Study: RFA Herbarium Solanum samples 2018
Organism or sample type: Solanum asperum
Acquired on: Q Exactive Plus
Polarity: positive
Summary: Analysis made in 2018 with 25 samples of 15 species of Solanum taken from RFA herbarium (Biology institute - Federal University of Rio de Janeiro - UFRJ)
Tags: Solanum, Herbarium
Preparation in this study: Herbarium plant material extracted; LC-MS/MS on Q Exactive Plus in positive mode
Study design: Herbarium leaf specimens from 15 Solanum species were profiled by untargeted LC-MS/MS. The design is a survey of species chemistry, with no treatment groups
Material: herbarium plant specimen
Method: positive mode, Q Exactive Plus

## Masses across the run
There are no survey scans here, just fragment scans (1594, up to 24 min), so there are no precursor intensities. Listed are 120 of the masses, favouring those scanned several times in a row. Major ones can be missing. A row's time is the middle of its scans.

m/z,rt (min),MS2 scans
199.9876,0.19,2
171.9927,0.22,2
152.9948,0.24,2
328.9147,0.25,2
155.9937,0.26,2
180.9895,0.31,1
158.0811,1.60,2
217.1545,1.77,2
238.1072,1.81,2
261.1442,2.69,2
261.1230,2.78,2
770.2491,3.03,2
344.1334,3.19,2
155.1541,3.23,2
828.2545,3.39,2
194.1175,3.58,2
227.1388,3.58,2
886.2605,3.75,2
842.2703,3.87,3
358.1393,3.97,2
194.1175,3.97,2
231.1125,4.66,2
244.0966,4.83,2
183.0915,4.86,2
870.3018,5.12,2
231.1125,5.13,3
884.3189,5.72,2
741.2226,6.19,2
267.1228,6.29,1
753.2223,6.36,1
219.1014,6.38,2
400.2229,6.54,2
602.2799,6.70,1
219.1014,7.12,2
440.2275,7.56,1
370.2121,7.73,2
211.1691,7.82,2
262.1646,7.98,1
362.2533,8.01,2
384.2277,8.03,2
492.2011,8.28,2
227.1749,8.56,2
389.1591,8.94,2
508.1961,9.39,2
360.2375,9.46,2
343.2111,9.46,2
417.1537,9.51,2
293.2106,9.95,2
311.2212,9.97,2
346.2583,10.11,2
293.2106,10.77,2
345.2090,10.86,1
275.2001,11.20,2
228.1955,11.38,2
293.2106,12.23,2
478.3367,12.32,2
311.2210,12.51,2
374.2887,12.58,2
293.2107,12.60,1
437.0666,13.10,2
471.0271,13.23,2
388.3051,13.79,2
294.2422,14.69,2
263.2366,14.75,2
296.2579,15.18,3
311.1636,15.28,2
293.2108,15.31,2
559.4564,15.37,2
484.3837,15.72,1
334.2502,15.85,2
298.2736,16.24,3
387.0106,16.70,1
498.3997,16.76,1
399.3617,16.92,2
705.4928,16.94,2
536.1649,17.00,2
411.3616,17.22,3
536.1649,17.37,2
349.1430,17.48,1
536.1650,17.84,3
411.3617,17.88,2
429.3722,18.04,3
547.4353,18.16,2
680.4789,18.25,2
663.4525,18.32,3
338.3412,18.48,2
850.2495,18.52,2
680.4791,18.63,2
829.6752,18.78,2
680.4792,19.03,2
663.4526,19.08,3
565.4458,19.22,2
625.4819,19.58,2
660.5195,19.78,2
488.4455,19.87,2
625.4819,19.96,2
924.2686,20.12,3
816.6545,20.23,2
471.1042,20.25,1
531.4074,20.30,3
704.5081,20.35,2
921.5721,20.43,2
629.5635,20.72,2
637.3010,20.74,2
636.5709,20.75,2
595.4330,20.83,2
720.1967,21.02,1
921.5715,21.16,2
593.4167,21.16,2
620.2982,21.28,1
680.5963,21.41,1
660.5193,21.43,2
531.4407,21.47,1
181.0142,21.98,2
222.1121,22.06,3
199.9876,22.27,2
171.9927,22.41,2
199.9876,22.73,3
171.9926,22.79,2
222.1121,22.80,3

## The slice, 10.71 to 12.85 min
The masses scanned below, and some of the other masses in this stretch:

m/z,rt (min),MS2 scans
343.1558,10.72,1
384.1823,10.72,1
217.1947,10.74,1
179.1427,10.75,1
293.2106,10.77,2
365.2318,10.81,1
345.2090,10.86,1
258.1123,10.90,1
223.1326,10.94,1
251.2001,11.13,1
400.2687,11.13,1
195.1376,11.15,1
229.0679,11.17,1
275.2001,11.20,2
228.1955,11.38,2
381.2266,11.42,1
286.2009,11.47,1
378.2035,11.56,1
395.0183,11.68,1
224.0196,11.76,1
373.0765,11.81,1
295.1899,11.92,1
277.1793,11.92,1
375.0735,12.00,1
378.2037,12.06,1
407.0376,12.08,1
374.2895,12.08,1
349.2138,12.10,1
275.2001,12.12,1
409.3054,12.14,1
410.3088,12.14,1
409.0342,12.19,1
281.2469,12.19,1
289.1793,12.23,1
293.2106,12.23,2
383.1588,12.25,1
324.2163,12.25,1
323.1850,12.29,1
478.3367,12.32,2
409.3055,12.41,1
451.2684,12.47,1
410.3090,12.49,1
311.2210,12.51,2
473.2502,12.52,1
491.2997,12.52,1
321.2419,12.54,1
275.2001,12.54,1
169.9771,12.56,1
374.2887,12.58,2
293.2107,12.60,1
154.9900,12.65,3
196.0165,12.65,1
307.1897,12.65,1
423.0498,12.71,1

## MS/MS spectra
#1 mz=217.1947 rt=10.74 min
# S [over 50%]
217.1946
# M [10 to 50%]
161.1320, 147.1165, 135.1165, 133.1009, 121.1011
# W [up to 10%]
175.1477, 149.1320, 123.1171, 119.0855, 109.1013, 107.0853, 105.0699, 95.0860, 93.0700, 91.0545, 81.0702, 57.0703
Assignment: The ion is C16H25+.
Peak formulas, by exact mass: 57.0703 C4H9+; 81.0702 C6H9+; 91.0545 C7H7+; 93.0700 C7H9+; 95.0860 C7H11+; 105.0699 C8H9+; 107.0853 C8H11+; 109.1013 C8H13+; 119.0855 C9H11+; 121.1011 C9H13+; 123.1171 C9H15+; 133.1009 C10H13+; 135.1165 C10H15+; 147.1165 C11H15+; 149.1320 C11H17+; 161.1320 C12H17+; 175.1477 C13H19+; 217.1946 precursor

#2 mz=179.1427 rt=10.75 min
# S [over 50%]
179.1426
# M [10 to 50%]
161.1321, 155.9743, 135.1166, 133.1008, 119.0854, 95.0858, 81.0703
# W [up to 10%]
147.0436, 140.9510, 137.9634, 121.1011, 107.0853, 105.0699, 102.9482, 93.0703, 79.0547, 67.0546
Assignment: The ion is C12H19O+.
Peak formulas, by exact mass: 67.0546 C5H7+; 79.0547 C6H7+; 81.0703 C6H9+; 93.0703 C7H9+; 95.0858 C7H11+; 105.0699 C8H9+; 107.0853 C8H11+; 119.0854 C9H11+; 121.1011 C9H13+; 133.1008 C10H13+; 135.1166 C10H15+; 161.1321 C12H17+; 179.1426 precursor

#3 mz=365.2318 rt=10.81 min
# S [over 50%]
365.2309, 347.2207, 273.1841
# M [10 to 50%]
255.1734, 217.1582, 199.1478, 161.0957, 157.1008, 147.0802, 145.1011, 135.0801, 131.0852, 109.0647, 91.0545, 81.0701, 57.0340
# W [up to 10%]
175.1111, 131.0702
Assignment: The ion is C21H33O5+.
Peak formulas, by exact mass: 57.0340 C3H5O+; 81.0701 C6H9+; 91.0545 C7H7+; 109.0647 C7H9O+; 131.0702 C6H11O3+; 131.0852 C10H11+; 135.0801 C9H11O+; 145.1011 C11H13+; 147.0802 C10H11O+; 157.1008 C12H13+; 161.0957 C11H13O+; 175.1111 C12H15O+; 199.1478 C15H19+; 217.1582 C15H21O+; 255.1734 C18H23O+; 273.1841 C18H25O2+; 347.2207 C21H31O4+; 365.2309 precursor

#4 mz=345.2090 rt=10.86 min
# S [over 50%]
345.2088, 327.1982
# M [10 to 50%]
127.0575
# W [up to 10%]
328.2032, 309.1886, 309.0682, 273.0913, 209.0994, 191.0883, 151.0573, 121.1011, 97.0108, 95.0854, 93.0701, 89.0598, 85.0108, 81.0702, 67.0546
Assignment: Level 4: C18H32O4S | [M+H]+.
Peak formulas, by exact mass: 67.0546 C5H7+; 81.0702 C6H9+; 85.0108 C4H5S+; 93.0701 C7H9+; 95.0854 C7H11+; 97.0108 C5H5S+; 127.0575 C7H11S+; 151.0573 C9H11S+; 309.1886 C18H29O2S+; 327.1982 C18H31O3S+; 345.2088 precursor

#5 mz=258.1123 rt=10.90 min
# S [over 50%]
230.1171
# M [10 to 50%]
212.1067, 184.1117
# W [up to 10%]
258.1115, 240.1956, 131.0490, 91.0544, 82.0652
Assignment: Likely formula C15H15NO3 ([M+H]+, ion C15H16NO3+).
Peak formulas, by exact mass: 184.1117 C13H14N+; 212.1067 C14H14NO+; 230.1171 C14H16NO2+; 258.1115 precursor
Candidates for C15H15NO3 [M+H]+, with the chance of each: 3-(3-formyl-2,5-dimethylpyrrol-1-yl)-4-methylbenzoic acid, Cc1ccc(C(=O)O)cc1-n1c(C)cc(C=O)c1C (9%); Cc1ccc(C=O)n1C(Cc1ccccc1)C(=O)O (in silico) (6%); something else (85%)

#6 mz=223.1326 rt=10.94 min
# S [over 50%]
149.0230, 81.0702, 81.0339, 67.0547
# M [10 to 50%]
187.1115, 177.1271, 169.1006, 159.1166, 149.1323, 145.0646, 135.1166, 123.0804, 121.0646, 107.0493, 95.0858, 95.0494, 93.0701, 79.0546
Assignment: The ion is C13H19O3+.
Peak formulas, by exact mass: 67.0547 C5H7+; 79.0546 C6H7+; 81.0339 C5H5O+; 81.0702 C6H9+; 93.0701 C7H9+; 95.0494 C6H7O+; 95.0858 C7H11+; 107.0493 C7H7O+; 121.0646 C8H9O+; 123.0804 C8H11O+; 135.1166 C10H15+; 145.0646 C10H9O+; 149.1323 C11H17+; 159.1166 C12H15+; 169.1006 C13H13+; 177.1271 C12H17O+; 187.1115 C13H15O+

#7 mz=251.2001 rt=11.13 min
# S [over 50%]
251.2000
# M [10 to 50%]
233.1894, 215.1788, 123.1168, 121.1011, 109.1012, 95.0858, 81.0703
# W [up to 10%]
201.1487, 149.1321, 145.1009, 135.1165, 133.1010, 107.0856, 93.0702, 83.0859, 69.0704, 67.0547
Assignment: The ion is C16H27O2+. Likely class: Fatty Acyls.
Peak formulas, by exact mass: 67.0547 C5H7+; 69.0704 C5H9+; 81.0703 C6H9+; 83.0859 C6H11+; 93.0702 C7H9+; 95.0858 C7H11+; 107.0856 C8H11+; 109.1012 C8H13+; 121.1011 C9H13+; 123.1168 C9H15+; 133.1010 C10H13+; 135.1165 C10H15+; 149.1321 C11H17+; 215.1788 C16H23+; 233.1894 C16H25O+; 251.2000 precursor

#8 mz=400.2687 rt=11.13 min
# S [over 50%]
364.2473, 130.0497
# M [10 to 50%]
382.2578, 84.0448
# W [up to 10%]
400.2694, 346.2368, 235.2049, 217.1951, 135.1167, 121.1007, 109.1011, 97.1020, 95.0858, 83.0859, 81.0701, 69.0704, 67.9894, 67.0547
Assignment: The ion is C21H38NO6+.
Peak formulas, by exact mass: 81.0701 C6H9+; 84.0448 C4H6NO+; 95.0858 C7H11+; 109.1011 C8H13+; 121.1007 C9H13+; 130.0497 C5H8NO3+; 135.1167 C10H15+; 235.2049 C16H27O+; 346.2368 C21H32NO3+; 364.2473 C21H34NO4+; 382.2578 C21H36NO5+; 400.2694 precursor
Candidates for C21H37NO6 [M+H]+, with the chance of each: O=C(O)C1CCC(=O)N1C(=O)CCCCCCCCCCCCCC(O)CO (in silico) (4%); CCCCCCC(O)C(O)CCCCCCCC(=O)N1C(=O)CCC1C(=O)O (in silico) (4%); O=C(O)C1CCC(=O)N1C(=O)CCCCCCCCC(O)CCCCCCO (in silico) (3%); something else (89%)

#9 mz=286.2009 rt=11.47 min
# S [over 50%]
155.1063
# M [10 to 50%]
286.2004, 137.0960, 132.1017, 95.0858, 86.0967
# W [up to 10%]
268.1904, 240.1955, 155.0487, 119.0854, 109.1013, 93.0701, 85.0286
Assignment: The ion is C15H28NO4+. Likely class: Carboxylic acids and derivatives.
Peak formulas, by exact mass: 86.0967 C5H12N+; 95.0858 C7H11+; 109.1013 C8H13+; 119.0854 C9H11+; 132.1017 C6H14NO2+; 137.0960 C9H13O+; 155.1063 C9H15O2+; 240.1955 C14H26NO2+; 286.2004 precursor

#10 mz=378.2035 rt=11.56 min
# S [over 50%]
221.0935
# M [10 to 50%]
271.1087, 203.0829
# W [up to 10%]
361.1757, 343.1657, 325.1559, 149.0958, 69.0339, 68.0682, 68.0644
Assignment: Best ion formula, uncertain: C18H33ClNO5+. This ion alone may not settle the call.
Peak formulas, by exact mass: 203.0829 C10H16ClO2+; 221.0935 C10H18ClO3+; 325.1559 C18H26ClO3+

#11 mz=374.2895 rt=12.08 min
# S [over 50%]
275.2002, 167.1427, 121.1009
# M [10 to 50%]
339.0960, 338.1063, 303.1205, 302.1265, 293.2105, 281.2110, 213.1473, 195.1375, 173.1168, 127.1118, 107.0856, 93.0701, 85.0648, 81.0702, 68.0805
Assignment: The ion is C20H40NO5+.
Peak formulas, by exact mass: 81.0702 C6H9+; 85.0648 C5H9O+; 93.0701 C7H9+; 107.0856 C8H11+; 121.1009 C9H13+; 127.1118 C8H15O+; 167.1427 C11H19O+; 173.1168 C9H17O3+; 195.1375 C12H19O2+; 275.2002 C18H27O2+; 281.2110 C17H29O3+; 293.2105 C18H29O3+

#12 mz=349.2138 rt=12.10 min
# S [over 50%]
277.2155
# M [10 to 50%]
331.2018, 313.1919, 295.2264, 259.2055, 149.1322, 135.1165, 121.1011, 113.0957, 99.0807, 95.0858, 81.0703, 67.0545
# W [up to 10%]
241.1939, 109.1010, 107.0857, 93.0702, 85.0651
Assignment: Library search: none. Formula: undetermined. Losses from the precursor: 2 H2O to 313.1919. Low-mass fragments fit 149.1322 C11H17+, 135.1165 C10H15+, 121.1011 C9H13+, 113.0957 C7H13O+, 109.1010 C8H13+, 107.0857 C8H11+, 99.0807 C6H11O+, 95.0858 C7H11+, 93.0702 C7H9+, 85.0651 C5H9O+, 81.0703 C6H9+, 67.0545 C5H7+.

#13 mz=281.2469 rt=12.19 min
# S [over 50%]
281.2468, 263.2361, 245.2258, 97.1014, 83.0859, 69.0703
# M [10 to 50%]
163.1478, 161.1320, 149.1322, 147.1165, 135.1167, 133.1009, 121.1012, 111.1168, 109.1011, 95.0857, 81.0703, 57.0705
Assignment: The ion is C18H33O2+. Likely class: Fatty Acyls.
Peak formulas, by exact mass: 57.0705 C4H9+; 69.0703 C5H9+; 81.0703 C6H9+; 83.0859 C6H11+; 95.0857 C7H11+; 97.1014 C7H13+; 109.1011 C8H13+; 111.1168 C8H15+; 121.1012 C9H13+; 133.1009 C10H13+; 135.1167 C10H15+; 147.1165 C11H15+; 149.1322 C11H17+; 163.1478 C12H19+; 245.2258 C18H29+; 263.2361 C18H31O+; 281.2468 precursor

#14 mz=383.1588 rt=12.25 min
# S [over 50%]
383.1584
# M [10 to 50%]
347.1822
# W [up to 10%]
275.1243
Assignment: Best ion formula, uncertain: C18H29ClNaO5+.
Peak formulas, by exact mass: 275.1243 C14H20NaO4+; 347.1822 C18H28NaO5+; 383.1584 precursor

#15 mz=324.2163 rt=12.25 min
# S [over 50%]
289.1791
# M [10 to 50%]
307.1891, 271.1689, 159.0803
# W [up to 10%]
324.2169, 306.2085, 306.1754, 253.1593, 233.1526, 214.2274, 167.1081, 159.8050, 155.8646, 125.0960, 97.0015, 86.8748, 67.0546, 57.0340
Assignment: Likely formula C18H26O4 ([M+NH4]+, ion C18H30NO4+).
Peak formulas, by exact mass: 57.0340 C3H5O+; 67.0546 C5H7+; 125.0960 C8H13O+; 159.0803 C11H11O+; 233.1526 C15H21O2+; 253.1593 C18H21O+; 271.1689 C18H23O2+; 289.1791 C18H25O3+; 307.1891 C18H27O4+; 324.2169 precursor

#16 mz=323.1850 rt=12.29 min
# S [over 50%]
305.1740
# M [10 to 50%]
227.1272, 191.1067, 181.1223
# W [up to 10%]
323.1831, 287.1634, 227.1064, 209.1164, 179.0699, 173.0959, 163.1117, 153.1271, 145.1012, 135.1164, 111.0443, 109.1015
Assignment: Likely formula C18H26O5 ([M+H]+, ion C18H27O5+).
Peak formulas, by exact mass: 111.0443 C6H7O2+; 153.1271 C10H17O+; 163.1117 C11H15O+; 179.0699 C10H11O3+; 181.1223 C11H17O2+; 191.1067 C12H15O2+; 227.1272 C12H19O4+; 287.1634 C18H23O3+; 305.1740 C18H25O4+; 323.1831 precursor

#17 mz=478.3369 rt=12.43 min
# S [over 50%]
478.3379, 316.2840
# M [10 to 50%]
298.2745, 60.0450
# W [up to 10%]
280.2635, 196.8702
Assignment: Likely formula C24H47NO8 ([M+H]+, ion C24H48NO8+).
Peak formulas, by exact mass: 60.0450 C2H6NO+; 280.2635 C18H34NO+; 298.2745 C18H36NO2+; 316.2840 C18H38NO3+; 478.3379 precursor

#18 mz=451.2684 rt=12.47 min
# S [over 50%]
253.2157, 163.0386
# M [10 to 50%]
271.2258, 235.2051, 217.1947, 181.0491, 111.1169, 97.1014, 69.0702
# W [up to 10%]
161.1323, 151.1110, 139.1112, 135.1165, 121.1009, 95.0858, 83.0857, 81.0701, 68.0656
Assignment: Likely formula C25H38O7 ([M+H]+, ion C25H39O7+).
Peak formulas, by exact mass: 69.0702 C5H9+; 81.0701 C6H9+; 83.0857 C6H11+; 95.0858 C7H11+; 97.1014 C7H13+; 111.1169 C8H15+; 121.1009 C9H13+; 135.1165 C10H15+; 139.1112 C9H15O+; 151.1110 C10H15O+; 161.1323 C12H17+; 163.0386 C9H7O3+; 181.0491 C9H9O4+; 217.1947 C16H25+; 235.2051 C16H27O+; 253.2157 C16H29O2+; 271.2258 C16H31O3+
Candidates for C25H38O7 [M+H]+, with the chance of each: O=C(O)CCCCCCCCC(CCCCCCO)OC(=O)C=Cc1ccc(O)c(O)c1 (in silico) (11%); something else (89%)

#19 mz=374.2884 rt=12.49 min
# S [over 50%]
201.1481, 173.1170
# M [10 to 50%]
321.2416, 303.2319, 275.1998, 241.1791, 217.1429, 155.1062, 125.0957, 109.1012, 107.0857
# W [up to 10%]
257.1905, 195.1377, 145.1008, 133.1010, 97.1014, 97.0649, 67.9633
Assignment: Likely formula C20H36O5 ([M+NH4]+, ion C20H40NO5+).
Peak formulas, by exact mass: 97.0649 C6H9O+; 97.1014 C7H13+; 107.0857 C8H11+; 109.1012 C8H13+; 125.0957 C8H13O+; 133.1010 C10H13+; 145.1008 C11H13+; 155.1062 C9H15O2+; 173.1170 C9H17O3+; 195.1377 C12H19O2+; 201.1481 C11H21O3+; 217.1429 C11H21O4+; 241.1791 C14H25O3+; 257.1905 C18H25O+; 275.1998 C18H27O2+; 303.2319 C20H31O2+; 321.2416 C20H33O3+

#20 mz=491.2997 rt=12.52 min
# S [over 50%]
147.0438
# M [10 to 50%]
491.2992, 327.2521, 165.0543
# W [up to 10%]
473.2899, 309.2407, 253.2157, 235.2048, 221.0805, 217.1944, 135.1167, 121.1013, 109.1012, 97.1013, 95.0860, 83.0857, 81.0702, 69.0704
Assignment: The ion is C28H43O7+.
Peak formulas, by exact mass: 69.0704 C5H9+; 81.0702 C6H9+; 83.0857 C6H11+; 95.0860 C7H11+; 97.1013 C7H13+; 135.1167 C10H15+; 147.0438 C9H7O2+; 165.0543 C9H9O3+; 235.2048 C16H27O+; 327.2521 C19H35O4+; 473.2899 C28H41O6+; 491.2992 precursor

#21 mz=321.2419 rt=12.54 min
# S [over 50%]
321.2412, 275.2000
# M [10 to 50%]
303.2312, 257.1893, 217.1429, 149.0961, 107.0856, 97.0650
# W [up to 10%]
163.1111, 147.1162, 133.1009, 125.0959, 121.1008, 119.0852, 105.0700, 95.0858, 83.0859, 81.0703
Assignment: Appears at about the same time as scan 19, and the two masses fit one molecule, C20H36O5, as [M+NH4]+ there and [M+H-2H2O]+ here. The ion is then C20H33O3+.
Peak formulas, by exact mass: 81.0703 C6H9+; 83.0859 C6H11+; 95.0858 C7H11+; 97.0650 C6H9O+; 105.0700 C8H9+; 107.0856 C8H11+; 119.0852 C9H11+; 121.1008 C9H13+; 125.0959 C8H13O+; 133.1009 C10H13+; 147.1162 C11H15+; 149.0961 C10H13O+; 163.1111 C11H15O+; 257.1893 C18H25O+; 275.2000 C18H27O2+; 303.2312 C20H31O2+; 321.2412 precursor

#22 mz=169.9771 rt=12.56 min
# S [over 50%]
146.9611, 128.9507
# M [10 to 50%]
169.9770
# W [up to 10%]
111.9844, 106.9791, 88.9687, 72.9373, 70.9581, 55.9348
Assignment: Reads as inorganic or metal-containing ion.

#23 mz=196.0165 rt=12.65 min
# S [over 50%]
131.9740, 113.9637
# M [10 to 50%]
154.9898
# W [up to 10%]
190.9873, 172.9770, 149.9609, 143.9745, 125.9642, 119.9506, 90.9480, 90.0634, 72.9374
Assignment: Reads as inorganic or metal-containing ion.

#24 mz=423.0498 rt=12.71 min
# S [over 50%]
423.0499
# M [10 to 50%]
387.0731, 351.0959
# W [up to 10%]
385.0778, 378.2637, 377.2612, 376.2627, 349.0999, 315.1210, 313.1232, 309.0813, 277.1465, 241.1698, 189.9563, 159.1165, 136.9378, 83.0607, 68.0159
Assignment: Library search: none. Formula: undetermined. Losses from the precursor: HCl to 387.0731. Low-mass fragments fit 159.1165 C12H15+, 83.0607 C4H7N2+.

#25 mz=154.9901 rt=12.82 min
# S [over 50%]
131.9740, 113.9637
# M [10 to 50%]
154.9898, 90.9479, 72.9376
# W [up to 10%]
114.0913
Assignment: Reads as inorganic or metal-containing ion.

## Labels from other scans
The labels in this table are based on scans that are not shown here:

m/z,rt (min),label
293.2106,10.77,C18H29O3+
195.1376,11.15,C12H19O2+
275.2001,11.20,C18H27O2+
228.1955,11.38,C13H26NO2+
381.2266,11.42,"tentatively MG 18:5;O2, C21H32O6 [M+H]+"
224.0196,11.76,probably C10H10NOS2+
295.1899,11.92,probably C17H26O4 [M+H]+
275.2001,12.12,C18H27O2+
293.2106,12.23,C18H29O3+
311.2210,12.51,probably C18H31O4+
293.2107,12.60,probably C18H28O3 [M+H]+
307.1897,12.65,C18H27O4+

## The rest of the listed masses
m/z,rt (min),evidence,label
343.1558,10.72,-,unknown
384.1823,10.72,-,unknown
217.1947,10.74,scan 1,C16H25+
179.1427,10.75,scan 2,C12H19O+
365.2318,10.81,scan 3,C21H33O5+
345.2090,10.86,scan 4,probably C18H32O4S [M+H]+
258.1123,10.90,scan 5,probably C15H15NO3 [M+H]+
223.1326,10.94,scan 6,C13H19O3+
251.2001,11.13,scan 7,C16H27O2+
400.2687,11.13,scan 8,C21H38NO6+
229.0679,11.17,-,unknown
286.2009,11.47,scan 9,C15H28NO4+
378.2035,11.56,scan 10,tentatively C18H33ClNO5+
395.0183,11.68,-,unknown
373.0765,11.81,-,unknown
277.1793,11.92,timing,probably [M+H-H2O]+ of the molecule that gives 295.1899 (C17H26O4)
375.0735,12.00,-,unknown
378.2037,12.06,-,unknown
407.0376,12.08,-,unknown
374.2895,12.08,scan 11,C20H40NO5+
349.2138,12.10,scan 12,unknown
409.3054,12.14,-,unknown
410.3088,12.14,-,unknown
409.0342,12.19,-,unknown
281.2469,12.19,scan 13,C18H33O2+
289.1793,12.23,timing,probably [M+H-H2O]+ of the molecule that gives 324.2163 (C18H26O4)
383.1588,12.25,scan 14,tentatively C18H29ClNaO5+
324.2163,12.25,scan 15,probably C18H26O4 [M+NH4]+
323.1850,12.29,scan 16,probably C18H26O5 [M+H]+
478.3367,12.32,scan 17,probably C24H47NO8 [M+H]+
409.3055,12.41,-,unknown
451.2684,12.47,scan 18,probably C25H38O7 [M+H]+
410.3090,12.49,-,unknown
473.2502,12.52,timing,probably [M+Na]+ of the molecule that gives 451.2684 (C25H38O7)
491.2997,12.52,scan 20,C28H43O7+
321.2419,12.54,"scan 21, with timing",probably [M+H-2H2O]+ of the molecule that gives 374.2887 (C20H36O5)
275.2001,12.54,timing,probably [M+H-H2O]+ of the molecule that gives 293.2107 (C18H28O3)
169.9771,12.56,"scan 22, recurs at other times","probably an inorganic or metal-containing ion (perhaps background, or a peak's tail)"
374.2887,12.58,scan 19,probably C20H36O5 [M+NH4]+
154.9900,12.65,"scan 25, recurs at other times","probably an inorganic or metal-containing ion (perhaps background, or a peak's tail)"
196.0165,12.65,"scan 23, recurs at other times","probably an inorganic or metal-containing ion (perhaps background, or a peak's tail)"
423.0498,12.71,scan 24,unknown

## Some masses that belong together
- At 11.92 min, 2 masses probably come from one molecule, C17H26O4: 295.1899 [M+H]+ and 277.1793 [M+H-H2O]+.
- At 12.25 min, 2 masses probably come from one molecule, C18H26O4: 324.2163 [M+NH4]+ and 289.1793 [M+H-H2O]+.
- At 12.47 min, 2 masses probably come from one molecule, C25H38O7: 451.2684 [M+H]+ and 473.2502 [M+Na]+.
- At 12.58 min, 2 masses probably come from one molecule, C20H36O5: 374.2887 [M+NH4]+ and 321.2419 [M+H-2H2O]+.
- At 12.60 min, 2 masses probably come from one molecule, C18H28O3: 293.2107 [M+H]+ and 275.2001 [M+H-H2O]+.